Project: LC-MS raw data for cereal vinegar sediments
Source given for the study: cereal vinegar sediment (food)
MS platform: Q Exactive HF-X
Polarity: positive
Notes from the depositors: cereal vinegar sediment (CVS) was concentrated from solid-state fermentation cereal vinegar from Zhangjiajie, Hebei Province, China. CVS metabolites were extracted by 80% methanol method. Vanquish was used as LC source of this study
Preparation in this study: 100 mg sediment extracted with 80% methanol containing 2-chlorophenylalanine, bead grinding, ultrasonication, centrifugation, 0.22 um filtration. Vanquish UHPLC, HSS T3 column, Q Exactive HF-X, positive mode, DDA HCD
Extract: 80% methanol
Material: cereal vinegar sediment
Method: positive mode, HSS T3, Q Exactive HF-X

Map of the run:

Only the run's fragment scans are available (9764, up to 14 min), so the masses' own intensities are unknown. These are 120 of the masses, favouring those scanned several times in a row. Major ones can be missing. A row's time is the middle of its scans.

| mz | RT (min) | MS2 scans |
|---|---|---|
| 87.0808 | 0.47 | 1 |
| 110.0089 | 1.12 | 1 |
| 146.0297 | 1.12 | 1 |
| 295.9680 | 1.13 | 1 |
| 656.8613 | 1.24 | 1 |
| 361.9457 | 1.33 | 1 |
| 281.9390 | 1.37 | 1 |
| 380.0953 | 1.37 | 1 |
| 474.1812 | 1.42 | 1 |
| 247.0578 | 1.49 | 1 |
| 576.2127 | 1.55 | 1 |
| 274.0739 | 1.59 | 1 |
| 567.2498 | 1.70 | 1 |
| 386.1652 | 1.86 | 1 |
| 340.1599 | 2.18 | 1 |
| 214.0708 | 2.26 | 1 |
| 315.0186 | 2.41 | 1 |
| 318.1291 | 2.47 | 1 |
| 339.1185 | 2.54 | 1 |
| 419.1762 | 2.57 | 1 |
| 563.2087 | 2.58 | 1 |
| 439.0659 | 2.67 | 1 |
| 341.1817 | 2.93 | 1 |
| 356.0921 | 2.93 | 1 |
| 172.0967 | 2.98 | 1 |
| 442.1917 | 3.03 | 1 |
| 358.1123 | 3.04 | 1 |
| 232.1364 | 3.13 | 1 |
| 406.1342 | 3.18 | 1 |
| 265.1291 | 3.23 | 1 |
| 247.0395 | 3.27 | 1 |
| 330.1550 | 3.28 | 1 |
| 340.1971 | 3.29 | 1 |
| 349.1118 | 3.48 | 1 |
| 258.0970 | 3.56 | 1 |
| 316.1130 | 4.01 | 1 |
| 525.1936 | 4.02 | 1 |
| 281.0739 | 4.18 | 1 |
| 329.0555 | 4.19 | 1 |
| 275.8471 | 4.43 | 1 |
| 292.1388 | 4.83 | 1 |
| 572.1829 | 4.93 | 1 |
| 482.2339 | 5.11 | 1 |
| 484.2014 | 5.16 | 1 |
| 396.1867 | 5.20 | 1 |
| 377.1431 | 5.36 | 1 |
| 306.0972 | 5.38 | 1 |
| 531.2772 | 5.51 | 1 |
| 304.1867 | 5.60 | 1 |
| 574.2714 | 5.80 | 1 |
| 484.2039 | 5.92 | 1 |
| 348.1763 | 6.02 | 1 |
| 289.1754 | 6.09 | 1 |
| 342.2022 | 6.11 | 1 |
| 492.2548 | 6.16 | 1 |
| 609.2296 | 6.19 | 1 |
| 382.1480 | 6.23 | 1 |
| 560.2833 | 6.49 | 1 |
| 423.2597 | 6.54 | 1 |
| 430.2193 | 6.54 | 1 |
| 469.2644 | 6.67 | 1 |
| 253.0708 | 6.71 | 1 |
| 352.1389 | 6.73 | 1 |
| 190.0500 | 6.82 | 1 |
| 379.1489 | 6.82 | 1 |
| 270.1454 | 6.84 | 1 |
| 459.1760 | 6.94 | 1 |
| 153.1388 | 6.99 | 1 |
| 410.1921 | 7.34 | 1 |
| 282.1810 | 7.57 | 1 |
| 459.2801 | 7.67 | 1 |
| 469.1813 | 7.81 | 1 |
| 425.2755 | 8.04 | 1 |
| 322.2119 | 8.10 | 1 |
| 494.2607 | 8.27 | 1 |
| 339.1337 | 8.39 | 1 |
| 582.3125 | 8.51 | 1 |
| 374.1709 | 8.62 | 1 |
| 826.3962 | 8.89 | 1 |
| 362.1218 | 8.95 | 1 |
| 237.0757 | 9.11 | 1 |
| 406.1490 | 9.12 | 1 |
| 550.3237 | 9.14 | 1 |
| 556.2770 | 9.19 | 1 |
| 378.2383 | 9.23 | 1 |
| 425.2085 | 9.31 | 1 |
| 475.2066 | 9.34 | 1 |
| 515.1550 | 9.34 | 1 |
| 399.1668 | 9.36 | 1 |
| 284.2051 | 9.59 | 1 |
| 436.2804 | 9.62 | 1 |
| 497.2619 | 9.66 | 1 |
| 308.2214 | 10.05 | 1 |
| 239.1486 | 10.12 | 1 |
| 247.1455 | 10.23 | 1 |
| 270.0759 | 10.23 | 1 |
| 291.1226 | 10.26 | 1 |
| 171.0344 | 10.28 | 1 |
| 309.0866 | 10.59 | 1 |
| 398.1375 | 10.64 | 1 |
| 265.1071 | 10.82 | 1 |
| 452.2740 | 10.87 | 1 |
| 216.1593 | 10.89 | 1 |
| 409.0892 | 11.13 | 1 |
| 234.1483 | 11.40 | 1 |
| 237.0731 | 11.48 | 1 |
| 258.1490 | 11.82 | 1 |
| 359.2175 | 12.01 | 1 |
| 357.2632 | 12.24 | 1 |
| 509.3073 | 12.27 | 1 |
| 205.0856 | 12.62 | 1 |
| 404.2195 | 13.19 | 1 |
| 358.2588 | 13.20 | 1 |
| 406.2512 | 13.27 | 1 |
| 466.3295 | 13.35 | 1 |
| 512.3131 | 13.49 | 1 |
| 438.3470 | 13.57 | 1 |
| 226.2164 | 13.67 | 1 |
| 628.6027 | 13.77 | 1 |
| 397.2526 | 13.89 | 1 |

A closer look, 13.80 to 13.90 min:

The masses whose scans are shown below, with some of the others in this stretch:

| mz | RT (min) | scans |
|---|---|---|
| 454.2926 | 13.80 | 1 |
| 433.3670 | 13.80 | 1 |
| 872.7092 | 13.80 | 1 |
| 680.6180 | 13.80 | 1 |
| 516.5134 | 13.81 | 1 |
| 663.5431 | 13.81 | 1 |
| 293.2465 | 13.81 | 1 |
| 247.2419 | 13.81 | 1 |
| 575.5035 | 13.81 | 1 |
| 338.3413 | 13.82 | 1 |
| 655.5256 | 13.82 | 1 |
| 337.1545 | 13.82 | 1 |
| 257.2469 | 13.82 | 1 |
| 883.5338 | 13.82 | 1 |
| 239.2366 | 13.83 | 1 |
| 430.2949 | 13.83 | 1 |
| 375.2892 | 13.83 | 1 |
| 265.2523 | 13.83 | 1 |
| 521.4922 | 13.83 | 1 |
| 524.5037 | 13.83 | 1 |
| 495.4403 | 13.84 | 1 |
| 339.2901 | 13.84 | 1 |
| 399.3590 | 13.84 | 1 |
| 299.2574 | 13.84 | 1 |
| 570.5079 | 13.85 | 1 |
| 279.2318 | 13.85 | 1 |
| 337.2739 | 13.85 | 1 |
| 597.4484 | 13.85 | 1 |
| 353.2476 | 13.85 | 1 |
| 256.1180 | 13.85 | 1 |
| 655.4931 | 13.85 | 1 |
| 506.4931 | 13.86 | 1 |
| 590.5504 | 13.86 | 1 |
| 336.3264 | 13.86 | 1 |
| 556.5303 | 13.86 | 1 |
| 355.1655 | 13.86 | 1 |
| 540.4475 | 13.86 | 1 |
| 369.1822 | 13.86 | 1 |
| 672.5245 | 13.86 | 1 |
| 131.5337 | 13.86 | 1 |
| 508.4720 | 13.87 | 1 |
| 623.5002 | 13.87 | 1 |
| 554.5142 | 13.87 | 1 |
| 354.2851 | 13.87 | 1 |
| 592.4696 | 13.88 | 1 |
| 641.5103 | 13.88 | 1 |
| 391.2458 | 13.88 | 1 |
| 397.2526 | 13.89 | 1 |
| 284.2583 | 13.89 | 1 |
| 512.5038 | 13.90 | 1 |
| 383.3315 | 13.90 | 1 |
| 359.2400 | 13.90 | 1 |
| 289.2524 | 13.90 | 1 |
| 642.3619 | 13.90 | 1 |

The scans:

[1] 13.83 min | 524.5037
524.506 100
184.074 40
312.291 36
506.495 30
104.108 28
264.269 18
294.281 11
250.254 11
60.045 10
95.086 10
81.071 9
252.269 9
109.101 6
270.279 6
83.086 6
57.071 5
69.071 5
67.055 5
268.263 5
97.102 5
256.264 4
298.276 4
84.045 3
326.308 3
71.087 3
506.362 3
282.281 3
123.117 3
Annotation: Cer 33:1;O2, C33H65NO3, [M+H]+; ceramide by its class-specific fragments.
Assigned peaks:
57.071 C4H9+
60.045 C2H6NO+
67.055 C5H7+
69.071 C5H9+
71.087 C5H11+
81.071 C6H9+
83.086 C6H11+
84.045 C4H6NO+
95.086 C7H11+
97.102 C7H13+
109.101 C8H13+
123.117 C9H15+
250.254 C17H32N+
252.269 C17H34N+
256.264 C16H34NO+
264.269 C18H34N+
294.281 C19H36NO+
298.276 C18H36NO2+
312.291 C19H38NO2+
326.308 C20H40NO2+ (loss of C13H26O)
506.495 C33H64NO2+ (loss of H2O)
524.506 C33H66NO3+ (precursor)

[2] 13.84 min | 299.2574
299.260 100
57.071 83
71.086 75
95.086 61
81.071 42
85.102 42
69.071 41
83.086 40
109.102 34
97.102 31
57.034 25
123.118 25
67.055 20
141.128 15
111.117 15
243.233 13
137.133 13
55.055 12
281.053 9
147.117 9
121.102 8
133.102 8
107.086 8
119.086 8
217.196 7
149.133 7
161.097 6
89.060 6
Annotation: Ion formula C18H35O3+; adduct and structure open.
Assigned peaks:
55.055 C4H7+
57.034 C3H5O+
57.071 C4H9+
67.055 C5H7+
69.071 C5H9+
71.086 C5H11+
81.071 C6H9+
83.086 C6H11+
85.102 C6H13+
95.086 C7H11+
97.102 C7H13+
107.086 C8H11+
109.102 C8H13+ (loss of C10H22O3)
111.117 C8H15+ (loss of C10H20O3)
119.086 C9H11+
121.102 C9H13+
123.118 C9H15+ (loss of C9H20O3)
133.102 C10H13+
137.133 C10H17+ (loss of C8H18O3)
141.128 C9H17O+ (loss of C9H18O2)
147.117 C11H15+
149.133 C11H17+
217.196 C16H25+
243.233 C15H31O2+ (loss of C3H4O)
299.260 C18H35O3+ (precursor)

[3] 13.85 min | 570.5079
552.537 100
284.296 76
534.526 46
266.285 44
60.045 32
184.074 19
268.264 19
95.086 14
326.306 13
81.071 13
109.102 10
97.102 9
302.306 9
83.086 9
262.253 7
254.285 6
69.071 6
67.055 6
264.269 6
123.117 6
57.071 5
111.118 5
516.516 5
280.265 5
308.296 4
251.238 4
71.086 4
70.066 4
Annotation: Best ion formula, uncertain: C34H68NO5+. Another ion of the same compound would help confirm this.
Assigned peaks:
57.071 C4H9+
60.045 C2H6NO+
67.055 C5H7+
69.071 C5H9+
71.086 C5H11+
81.071 C6H9+
83.086 C6H11+
95.086 C7H11+
97.102 C7H13+
109.102 C8H13+
111.118 C8H15+
123.117 C9H15+
251.238 C17H31O+
254.285 C17H36N+
262.253 C18H32N+
264.269 C18H34N+
266.285 C18H36N+
268.264 C17H34NO+
280.265 C18H34NO+
284.296 C18H38NO+
302.306 C18H40NO2+
308.296 C20H38NO+
326.306 C20H40NO2+

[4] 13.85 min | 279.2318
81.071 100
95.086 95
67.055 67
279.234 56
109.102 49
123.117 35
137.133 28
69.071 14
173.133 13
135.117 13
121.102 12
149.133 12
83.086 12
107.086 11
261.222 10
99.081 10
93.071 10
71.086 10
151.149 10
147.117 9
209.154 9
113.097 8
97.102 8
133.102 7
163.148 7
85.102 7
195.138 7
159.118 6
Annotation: Ion formula C18H31O2+; adduct and structure open. Likely class: Fatty Acyls.
Assigned peaks:
67.055 C5H7+
69.071 C5H9+
71.086 C5H11+
81.071 C6H9+ (loss of C12H22O2)
83.086 C6H11+ (loss of C12H20O2)
85.102 C6H13+ (loss of C12H18O2)
93.071 C7H9+ (loss of C11H22O2)
95.086 C7H11+ (loss of C11H20O2)
97.102 C7H13+ (loss of C11H18O2)
99.081 C6H11O+ (loss of C12H20O)
107.086 C8H11+ (loss of C10H20O2)
109.102 C8H13+ (loss of C10H18O2)
113.097 C7H13O+ (loss of C11H18O)
121.102 C9H13+ (loss of C9H18O2)
123.117 C9H15+ (loss of C9H16O2)
133.102 C10H13+ (loss of C8H18O2)
135.117 C10H15+ (loss of C8H16O2)
137.133 C10H17+ (loss of C8H14O2)
147.117 C11H15+ (loss of C7H16O2)
149.133 C11H17+ (loss of C7H14O2)
151.149 C11H19+ (loss of C7H12O2)
163.148 C12H19+ (loss of C6H12O2)
195.138 C12H19O2+ (loss of C6H12)
209.154 C13H21O2+ (loss of C5H10)
261.222 C18H29O+ (loss of H2O)
279.234 C18H31O2+ (precursor)

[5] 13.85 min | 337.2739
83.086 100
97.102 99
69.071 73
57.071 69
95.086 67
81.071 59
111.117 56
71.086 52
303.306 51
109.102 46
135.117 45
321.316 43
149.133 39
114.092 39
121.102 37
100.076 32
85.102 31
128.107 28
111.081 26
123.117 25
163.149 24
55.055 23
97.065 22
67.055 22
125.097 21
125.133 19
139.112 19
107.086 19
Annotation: Ion formula C21H37O3+; adduct and structure open. Possibly formed in the source.
Assigned peaks:
55.055 C4H7+
57.071 C4H9+
67.055 C5H7+
69.071 C5H9+
71.086 C5H11+
81.071 C6H9+
83.086 C6H11+
85.102 C6H13+
95.086 C7H11+
97.065 C6H9O+
97.102 C7H13+
107.086 C8H11+
109.102 C8H13+
111.081 C7H11O+
111.117 C8H15+
121.102 C9H13+
123.117 C9H15+
125.097 C8H13O+
125.133 C9H17+
135.117 C10H15+
139.112 C9H15O+ (loss of C12H22O2)
149.133 C11H17+ (loss of C10H20O3)
163.149 C12H19+ (loss of C9H18O3)

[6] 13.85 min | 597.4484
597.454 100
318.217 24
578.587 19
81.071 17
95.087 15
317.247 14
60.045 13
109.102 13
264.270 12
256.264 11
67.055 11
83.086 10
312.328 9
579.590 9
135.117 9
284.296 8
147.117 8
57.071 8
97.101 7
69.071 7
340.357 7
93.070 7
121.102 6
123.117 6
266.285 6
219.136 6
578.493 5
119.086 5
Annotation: Best ion formula, uncertain: C36H62NaO5+. Another ion of the same compound would help confirm this.
Assigned peaks:
57.071 C4H9+
67.055 C5H7+
69.071 C5H9+
81.071 C6H9+
83.086 C6H11+
93.070 C7H9+
95.087 C7H11+
97.101 C7H13+
109.102 C8H13+
119.086 C9H11+
121.102 C9H13+
123.117 C9H15+
135.117 C10H15+
147.117 C11H15+
219.136 C12H20NaO2+
317.247 C19H34NaO2+
597.454 C36H62NaO5+ (precursor)

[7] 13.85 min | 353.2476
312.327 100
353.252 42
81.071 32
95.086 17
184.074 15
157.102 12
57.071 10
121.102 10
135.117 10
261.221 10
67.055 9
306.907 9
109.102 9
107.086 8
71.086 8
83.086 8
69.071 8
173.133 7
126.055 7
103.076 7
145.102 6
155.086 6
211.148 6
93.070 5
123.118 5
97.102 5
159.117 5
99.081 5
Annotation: Best ion formula, uncertain: C24H33O2+. Another ion of the same compound would help confirm this.

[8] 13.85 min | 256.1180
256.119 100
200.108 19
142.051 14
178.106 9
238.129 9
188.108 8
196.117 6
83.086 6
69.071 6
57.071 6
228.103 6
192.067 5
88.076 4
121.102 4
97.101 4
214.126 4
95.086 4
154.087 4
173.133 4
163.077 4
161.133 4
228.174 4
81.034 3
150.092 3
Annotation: Best ion formula, uncertain: C12H18NO5+. Another ion of the same compound would help confirm this.

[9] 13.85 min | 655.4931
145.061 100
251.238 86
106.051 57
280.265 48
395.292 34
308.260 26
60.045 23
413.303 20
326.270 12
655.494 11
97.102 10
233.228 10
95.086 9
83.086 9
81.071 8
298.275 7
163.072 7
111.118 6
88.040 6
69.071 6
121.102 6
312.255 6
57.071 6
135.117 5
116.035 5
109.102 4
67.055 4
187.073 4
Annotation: Fragments with one fitting formula: 145.061 C5H9N2O3+, 135.117 C10H15+, 121.102 C9H13+, 111.118 C8H15+, 106.051 C3H8NO3+, 97.102 C7H13+, 95.086 C7H11+, 88.040 C3H6NO2+, 83.086 C6H11+, 81.071 C6H9+, 69.071 C5H9+, 60.045 C2H6NO+, 57.071 C4H9+. No confident formula. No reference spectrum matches.

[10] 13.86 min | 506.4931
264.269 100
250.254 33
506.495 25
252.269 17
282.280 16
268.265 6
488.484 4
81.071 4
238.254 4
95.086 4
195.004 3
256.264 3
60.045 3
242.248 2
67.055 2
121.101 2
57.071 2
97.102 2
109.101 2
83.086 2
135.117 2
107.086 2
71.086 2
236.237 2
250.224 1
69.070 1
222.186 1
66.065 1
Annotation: Comes out with scan 1, and together they fit one molecule, C33H65NO3, as [M+H]+ there and [M+H-H2O]+ here. The ion is then C33H64NO2+.
Assigned peaks:
250.254 C17H32N+
252.269 C17H34N+
264.269 C18H34N+
268.265 C17H34NO+
282.280 C18H36NO+
488.484 C33H62NO+ (loss of H2O)
506.495 C33H64NO2+ (precursor)

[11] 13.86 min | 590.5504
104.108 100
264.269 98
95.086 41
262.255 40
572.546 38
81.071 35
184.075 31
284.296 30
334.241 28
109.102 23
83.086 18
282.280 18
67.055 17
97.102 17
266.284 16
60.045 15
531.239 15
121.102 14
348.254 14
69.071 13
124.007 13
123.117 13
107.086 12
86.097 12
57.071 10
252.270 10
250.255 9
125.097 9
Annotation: Cer 38:3;O2, C38H71NO3, [M+H]+; ceramide by its class-specific fragments.
Assigned peaks:
57.071 C4H9+
60.045 C2H6NO+
67.055 C5H7+
69.071 C5H9+
81.071 C6H9+
83.086 C6H11+
95.086 C7H11+
97.102 C7H13+
107.086 C8H11+
109.102 C8H13+
121.102 C9H13+
123.117 C9H15+
125.097 C8H13O+
250.255 C17H32N+
252.270 C17H34N+
262.255 C18H32N+
264.269 C18H34N+
282.280 C18H36NO+
284.296 C18H38NO+

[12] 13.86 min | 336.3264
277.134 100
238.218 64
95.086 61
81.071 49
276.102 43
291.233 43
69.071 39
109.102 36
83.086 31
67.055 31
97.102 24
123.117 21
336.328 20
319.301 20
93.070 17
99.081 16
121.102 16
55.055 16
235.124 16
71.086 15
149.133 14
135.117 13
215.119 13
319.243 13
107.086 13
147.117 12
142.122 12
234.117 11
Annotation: Best ion formula, uncertain: C22H42NO+. This scan alone may not settle the call.
Assigned peaks:
55.055 C4H7+
67.055 C5H7+
69.071 C5H9+
71.086 C5H11+
81.071 C6H9+
83.086 C6H11+
93.070 C7H9+
95.086 C7H11+
97.102 C7H13+
99.081 C6H11O+
107.086 C8H11+
109.102 C8H13+
121.102 C9H13+
123.117 C9H15+
135.117 C10H15+
142.122 C8H16NO+ (loss of C14H26)
147.117 C11H15+
149.133 C11H17+ (loss of C11H25NO)
238.218 C15H28NO+ (loss of C7H14)
319.301 C22H39O+ (loss of NH3)
336.328 C22H42NO+ (precursor)

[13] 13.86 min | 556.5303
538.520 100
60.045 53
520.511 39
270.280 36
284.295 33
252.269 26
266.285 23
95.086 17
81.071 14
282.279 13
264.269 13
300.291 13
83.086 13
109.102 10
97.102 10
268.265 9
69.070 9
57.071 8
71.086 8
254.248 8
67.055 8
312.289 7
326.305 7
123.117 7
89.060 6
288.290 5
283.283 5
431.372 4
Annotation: Likely formula C34H69NO4 ([M+H]+, ion C34H70NO4+).
Assigned peaks:
57.071 C4H9+
60.045 C2H6NO+
67.055 C5H7+
69.070 C5H9+
71.086 C5H11+
81.071 C6H9+
83.086 C6H11+
95.086 C7H11+
97.102 C7H13+
109.102 C8H13+
123.117 C9H15+
252.269 C17H34N+
254.248 C16H32NO+
264.269 C18H34N+
266.285 C18H36N+
268.265 C17H34NO+
270.280 C17H36NO+
284.295 C18H38NO+
288.290 C17H38NO2+
300.291 C18H38NO2+
520.511 C34H66NO2+ (loss of 2 H2O)
538.520 C34H68NO3+ (loss of H2O)

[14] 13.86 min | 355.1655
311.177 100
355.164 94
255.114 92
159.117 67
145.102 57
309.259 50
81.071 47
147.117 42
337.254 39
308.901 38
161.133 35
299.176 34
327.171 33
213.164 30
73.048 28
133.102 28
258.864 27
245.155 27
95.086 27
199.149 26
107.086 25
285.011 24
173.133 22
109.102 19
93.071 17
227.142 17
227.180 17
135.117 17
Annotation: Precursor loses CO to 327.171, CO2 to 311.177. Fragments with one fitting formula: 173.133 C13H17+, 161.133 C12H17+, 159.117 C12H15+, 147.117 C11H15+, 145.102 C11H13+, 135.117 C10H15+, 133.102 C10H13+, 109.102 C8H13+, 107.086 C8H11+, 95.086 C7H11+, 93.071 C7H9+, 81.071 C6H9+. Candidate ion formulas, none certain: C20H23N2O4+, score 0.28. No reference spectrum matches.

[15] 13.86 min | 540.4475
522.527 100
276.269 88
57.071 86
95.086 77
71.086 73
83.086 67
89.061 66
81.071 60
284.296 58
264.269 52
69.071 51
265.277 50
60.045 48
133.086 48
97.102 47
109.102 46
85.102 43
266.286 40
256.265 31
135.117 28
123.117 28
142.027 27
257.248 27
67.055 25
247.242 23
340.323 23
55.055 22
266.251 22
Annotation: Fragments with one fitting formula: 135.117 C10H15+, 123.117 C9H15+, 109.102 C8H13+, 97.102 C7H13+, 95.086 C7H11+, 89.061 C4H9O2+, 85.102 C6H13+, 83.086 C6H11+, 81.071 C6H9+, 71.086 C5H11+, 69.071 C5H9+, 67.055 C5H7+, 60.045 C2H6NO+, 57.071 C4H9+. No confident formula. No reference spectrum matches.

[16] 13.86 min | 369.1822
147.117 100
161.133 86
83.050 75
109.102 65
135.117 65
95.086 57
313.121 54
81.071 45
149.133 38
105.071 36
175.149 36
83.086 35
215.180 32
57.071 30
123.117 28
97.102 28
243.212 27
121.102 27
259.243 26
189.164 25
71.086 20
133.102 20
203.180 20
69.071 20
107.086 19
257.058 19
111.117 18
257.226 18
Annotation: Precursor loses C4H8 to 313.121. Candidate ion formulas, none certain: C19H30O5P+, score 0.71. The first would be C19H29O5P as [M+H]+. Assuming C19H30O5P+: peaks explained: 313.121 C15H22O5P+, 257.058 C11H14O5P+, 243.212 C18H27+, 215.180 C16H23+, 203.180 C15H23+, 189.164 C14H21+, 175.149 C13H19+, 161.133 C12H17+, 149.133 C11H17+, 147.117 C11H15+, 135.117 C10H15+, 133.102 C10H13+, 123.117 C9H15+, 121.102 C9H13+, 111.117 C8H15+, 109.102 C8H13+, 107.086 C8H11+, 105.071 C8H9+, 97.102 C7H13+, 95.086 C7H11+, 83.086 C6H11+, 83.050 C5H7O+, 81.071 C6H9+, 71.086 C5H11+, 69.071 C5H9+, 57.071 C4H9+. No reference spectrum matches.

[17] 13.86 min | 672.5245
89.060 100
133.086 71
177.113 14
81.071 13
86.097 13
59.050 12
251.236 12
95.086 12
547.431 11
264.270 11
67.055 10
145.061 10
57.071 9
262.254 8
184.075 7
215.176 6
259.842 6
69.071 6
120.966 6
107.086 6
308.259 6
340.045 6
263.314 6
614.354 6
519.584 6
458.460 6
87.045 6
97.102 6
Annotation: Likely formula C34H70O11 ([M+NH4]+, ion C34H74NO11+).
Ranked candidates for C34H70O11 [M+NH4]+:
0.20 CCCCCCCCCCCCCCOCCOCCOCCOCCOCCOCCOCCOCCOCCOCCO
0.80 something else
Assigned peaks:
57.071 C4H9+
59.050 C3H7O+
67.055 C5H7+
69.071 C5H9+
81.071 C6H9+
87.045 C4H7O2+
89.060 C4H9O2+
95.086 C7H11+
97.102 C7H13+
107.086 C8H11+
133.086 C6H13O3+
177.113 C8H17O4+
262.254 C18H32N+
264.270 C18H34N+
308.259 C19H34NO2+
458.460 C28H60NO3+

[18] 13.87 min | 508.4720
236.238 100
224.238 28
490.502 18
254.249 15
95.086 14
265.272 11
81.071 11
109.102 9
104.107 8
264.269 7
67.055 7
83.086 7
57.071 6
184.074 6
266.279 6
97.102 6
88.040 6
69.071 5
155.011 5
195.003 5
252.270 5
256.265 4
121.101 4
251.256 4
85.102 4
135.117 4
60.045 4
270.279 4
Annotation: Probably Cer 32:2;O2, C32H61NO3, as [M+H]+.
Assigned peaks:
57.071 C4H9+
67.055 C5H7+
69.071 C5H9+
81.071 C6H9+
83.086 C6H11+
88.040 C3H6NO2+
95.086 C7H11+
97.102 C7H13+
104.107 C5H14NO+
109.102 C8H13+
224.238 C15H30N+
236.238 C16H30N+
252.270 C17H34N+
254.249 C16H32NO+
256.265 C16H34NO+

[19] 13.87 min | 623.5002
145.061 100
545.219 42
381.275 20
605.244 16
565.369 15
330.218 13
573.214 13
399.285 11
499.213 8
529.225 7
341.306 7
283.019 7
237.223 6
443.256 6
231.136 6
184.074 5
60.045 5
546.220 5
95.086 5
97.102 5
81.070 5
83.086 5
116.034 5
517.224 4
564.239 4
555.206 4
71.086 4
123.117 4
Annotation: Best ion formula, uncertain: C36H67N2O6+. Another ion of the same compound would help confirm this.
Assigned peaks:
60.045 C2H6NO+
81.070 C6H9+
83.086 C6H11+
95.086 C7H11+
97.102 C7H13+
116.034 C4H6NO3+
145.061 C5H9N2O3+
231.136 C10H19N2O4+
237.223 C16H29O+
341.306 C21H41O3+
381.275 C21H37N2O4+

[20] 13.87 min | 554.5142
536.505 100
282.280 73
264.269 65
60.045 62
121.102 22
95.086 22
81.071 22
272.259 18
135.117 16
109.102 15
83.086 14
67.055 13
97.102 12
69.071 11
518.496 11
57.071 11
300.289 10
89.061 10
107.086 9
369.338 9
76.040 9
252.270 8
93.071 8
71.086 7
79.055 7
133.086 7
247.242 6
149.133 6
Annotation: Likely formula C34H67NO4 ([M+H]+, ion C34H68NO4+).
Assigned peaks:
57.071 C4H9+
60.045 C2H6NO+
67.055 C5H7+
69.071 C5H9+
71.086 C5H11+
76.040 C2H6NO2+
79.055 C6H7+
81.071 C6H9+
83.086 C6H11+
93.071 C7H9+
95.086 C7H11+
97.102 C7H13+
107.086 C8H11+
109.102 C8H13+
121.102 C9H13+
135.117 C10H15+
149.133 C11H17+
247.242 C18H31+
252.270 C17H34N+
264.269 C18H34N+
272.259 C16H34NO2+
282.280 C18H36NO+
369.338 C23H45O3+ (loss of C11H23NO)
518.496 C34H64NO2+ (loss of 2 H2O)
536.505 C34H66NO3+ (loss of H2O)

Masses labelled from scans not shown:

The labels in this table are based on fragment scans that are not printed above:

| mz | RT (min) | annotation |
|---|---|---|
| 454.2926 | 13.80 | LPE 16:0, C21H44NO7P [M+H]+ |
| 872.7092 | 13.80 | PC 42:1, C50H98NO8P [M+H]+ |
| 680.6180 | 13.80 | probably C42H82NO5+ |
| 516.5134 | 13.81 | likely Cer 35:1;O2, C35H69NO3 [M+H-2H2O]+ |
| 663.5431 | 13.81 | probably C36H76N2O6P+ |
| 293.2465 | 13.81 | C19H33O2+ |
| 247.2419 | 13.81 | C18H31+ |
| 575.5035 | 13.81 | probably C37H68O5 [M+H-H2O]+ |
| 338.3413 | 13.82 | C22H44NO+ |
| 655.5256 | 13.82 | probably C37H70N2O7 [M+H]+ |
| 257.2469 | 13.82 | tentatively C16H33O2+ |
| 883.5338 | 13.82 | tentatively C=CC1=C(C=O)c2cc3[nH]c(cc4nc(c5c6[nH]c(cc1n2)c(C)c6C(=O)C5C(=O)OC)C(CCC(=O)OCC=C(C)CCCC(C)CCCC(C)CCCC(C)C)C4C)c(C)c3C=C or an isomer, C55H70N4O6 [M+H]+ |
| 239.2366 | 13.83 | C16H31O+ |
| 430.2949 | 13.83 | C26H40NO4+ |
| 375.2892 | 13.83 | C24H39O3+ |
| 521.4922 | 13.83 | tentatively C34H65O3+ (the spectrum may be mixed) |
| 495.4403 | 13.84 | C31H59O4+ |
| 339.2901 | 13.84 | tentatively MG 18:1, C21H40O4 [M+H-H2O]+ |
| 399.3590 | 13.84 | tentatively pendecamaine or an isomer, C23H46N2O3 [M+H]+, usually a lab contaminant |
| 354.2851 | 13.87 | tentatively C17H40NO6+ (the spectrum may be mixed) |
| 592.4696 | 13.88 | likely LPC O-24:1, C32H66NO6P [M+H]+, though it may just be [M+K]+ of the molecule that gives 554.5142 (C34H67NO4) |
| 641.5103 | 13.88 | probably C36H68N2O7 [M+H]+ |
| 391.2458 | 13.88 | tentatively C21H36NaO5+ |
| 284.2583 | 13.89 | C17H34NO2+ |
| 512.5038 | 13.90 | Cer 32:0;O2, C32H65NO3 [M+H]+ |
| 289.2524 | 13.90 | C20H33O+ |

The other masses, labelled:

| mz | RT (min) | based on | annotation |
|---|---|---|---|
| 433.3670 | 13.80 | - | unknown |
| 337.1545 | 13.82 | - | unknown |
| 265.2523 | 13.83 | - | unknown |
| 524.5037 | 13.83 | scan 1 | Cer 33:1;O2, C33H65NO3 [M+H]+ |
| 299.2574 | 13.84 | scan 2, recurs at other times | C18H35O3+ (perhaps background, or a peak's tail) |
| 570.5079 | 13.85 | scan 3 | tentatively C34H68NO5+ |
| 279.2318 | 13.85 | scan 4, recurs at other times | C18H31O2+ (perhaps background, or a peak's tail) |
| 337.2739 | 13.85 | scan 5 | C21H37O3+ |
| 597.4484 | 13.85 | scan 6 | tentatively C36H62NaO5+ |
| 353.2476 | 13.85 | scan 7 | tentatively C24H33O2+ |
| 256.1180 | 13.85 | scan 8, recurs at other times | tentatively C12H18NO5+ (perhaps background, or a peak's tail) |
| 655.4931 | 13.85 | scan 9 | unknown |
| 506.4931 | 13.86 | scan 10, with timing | probably [M+H-H2O]+ of the molecule that gives 524.5037 (Cer 33:1;O2) |
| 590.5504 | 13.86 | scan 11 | Cer 38:3;O2, C38H71NO3 [M+H]+ |
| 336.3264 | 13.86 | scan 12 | tentatively C22H42NO+ |
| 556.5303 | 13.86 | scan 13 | probably C34H69NO4 [M+H]+ |
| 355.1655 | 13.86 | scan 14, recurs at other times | unknown (perhaps background, or a peak's tail) |
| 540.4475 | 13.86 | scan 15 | unknown |
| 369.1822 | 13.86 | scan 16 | unknown |
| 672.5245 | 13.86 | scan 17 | probably C34H70O11 [M+NH4]+ |
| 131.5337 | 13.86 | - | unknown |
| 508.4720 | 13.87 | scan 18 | likely Cer 32:2;O2, C32H61NO3 [M+H]+ |
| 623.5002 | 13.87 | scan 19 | tentatively C36H67N2O6+ |
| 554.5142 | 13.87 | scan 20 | probably C34H67NO4 [M+H]+ |
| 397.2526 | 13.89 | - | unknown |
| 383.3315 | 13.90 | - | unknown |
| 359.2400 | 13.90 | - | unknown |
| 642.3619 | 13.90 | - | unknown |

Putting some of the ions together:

- At 13.83 min, 2 masses probably come from one molecule, Cer 33:1;O2 (C33H65NO3): 524.5037 [M+H]+ and 506.4931 [M+H-H2O]+.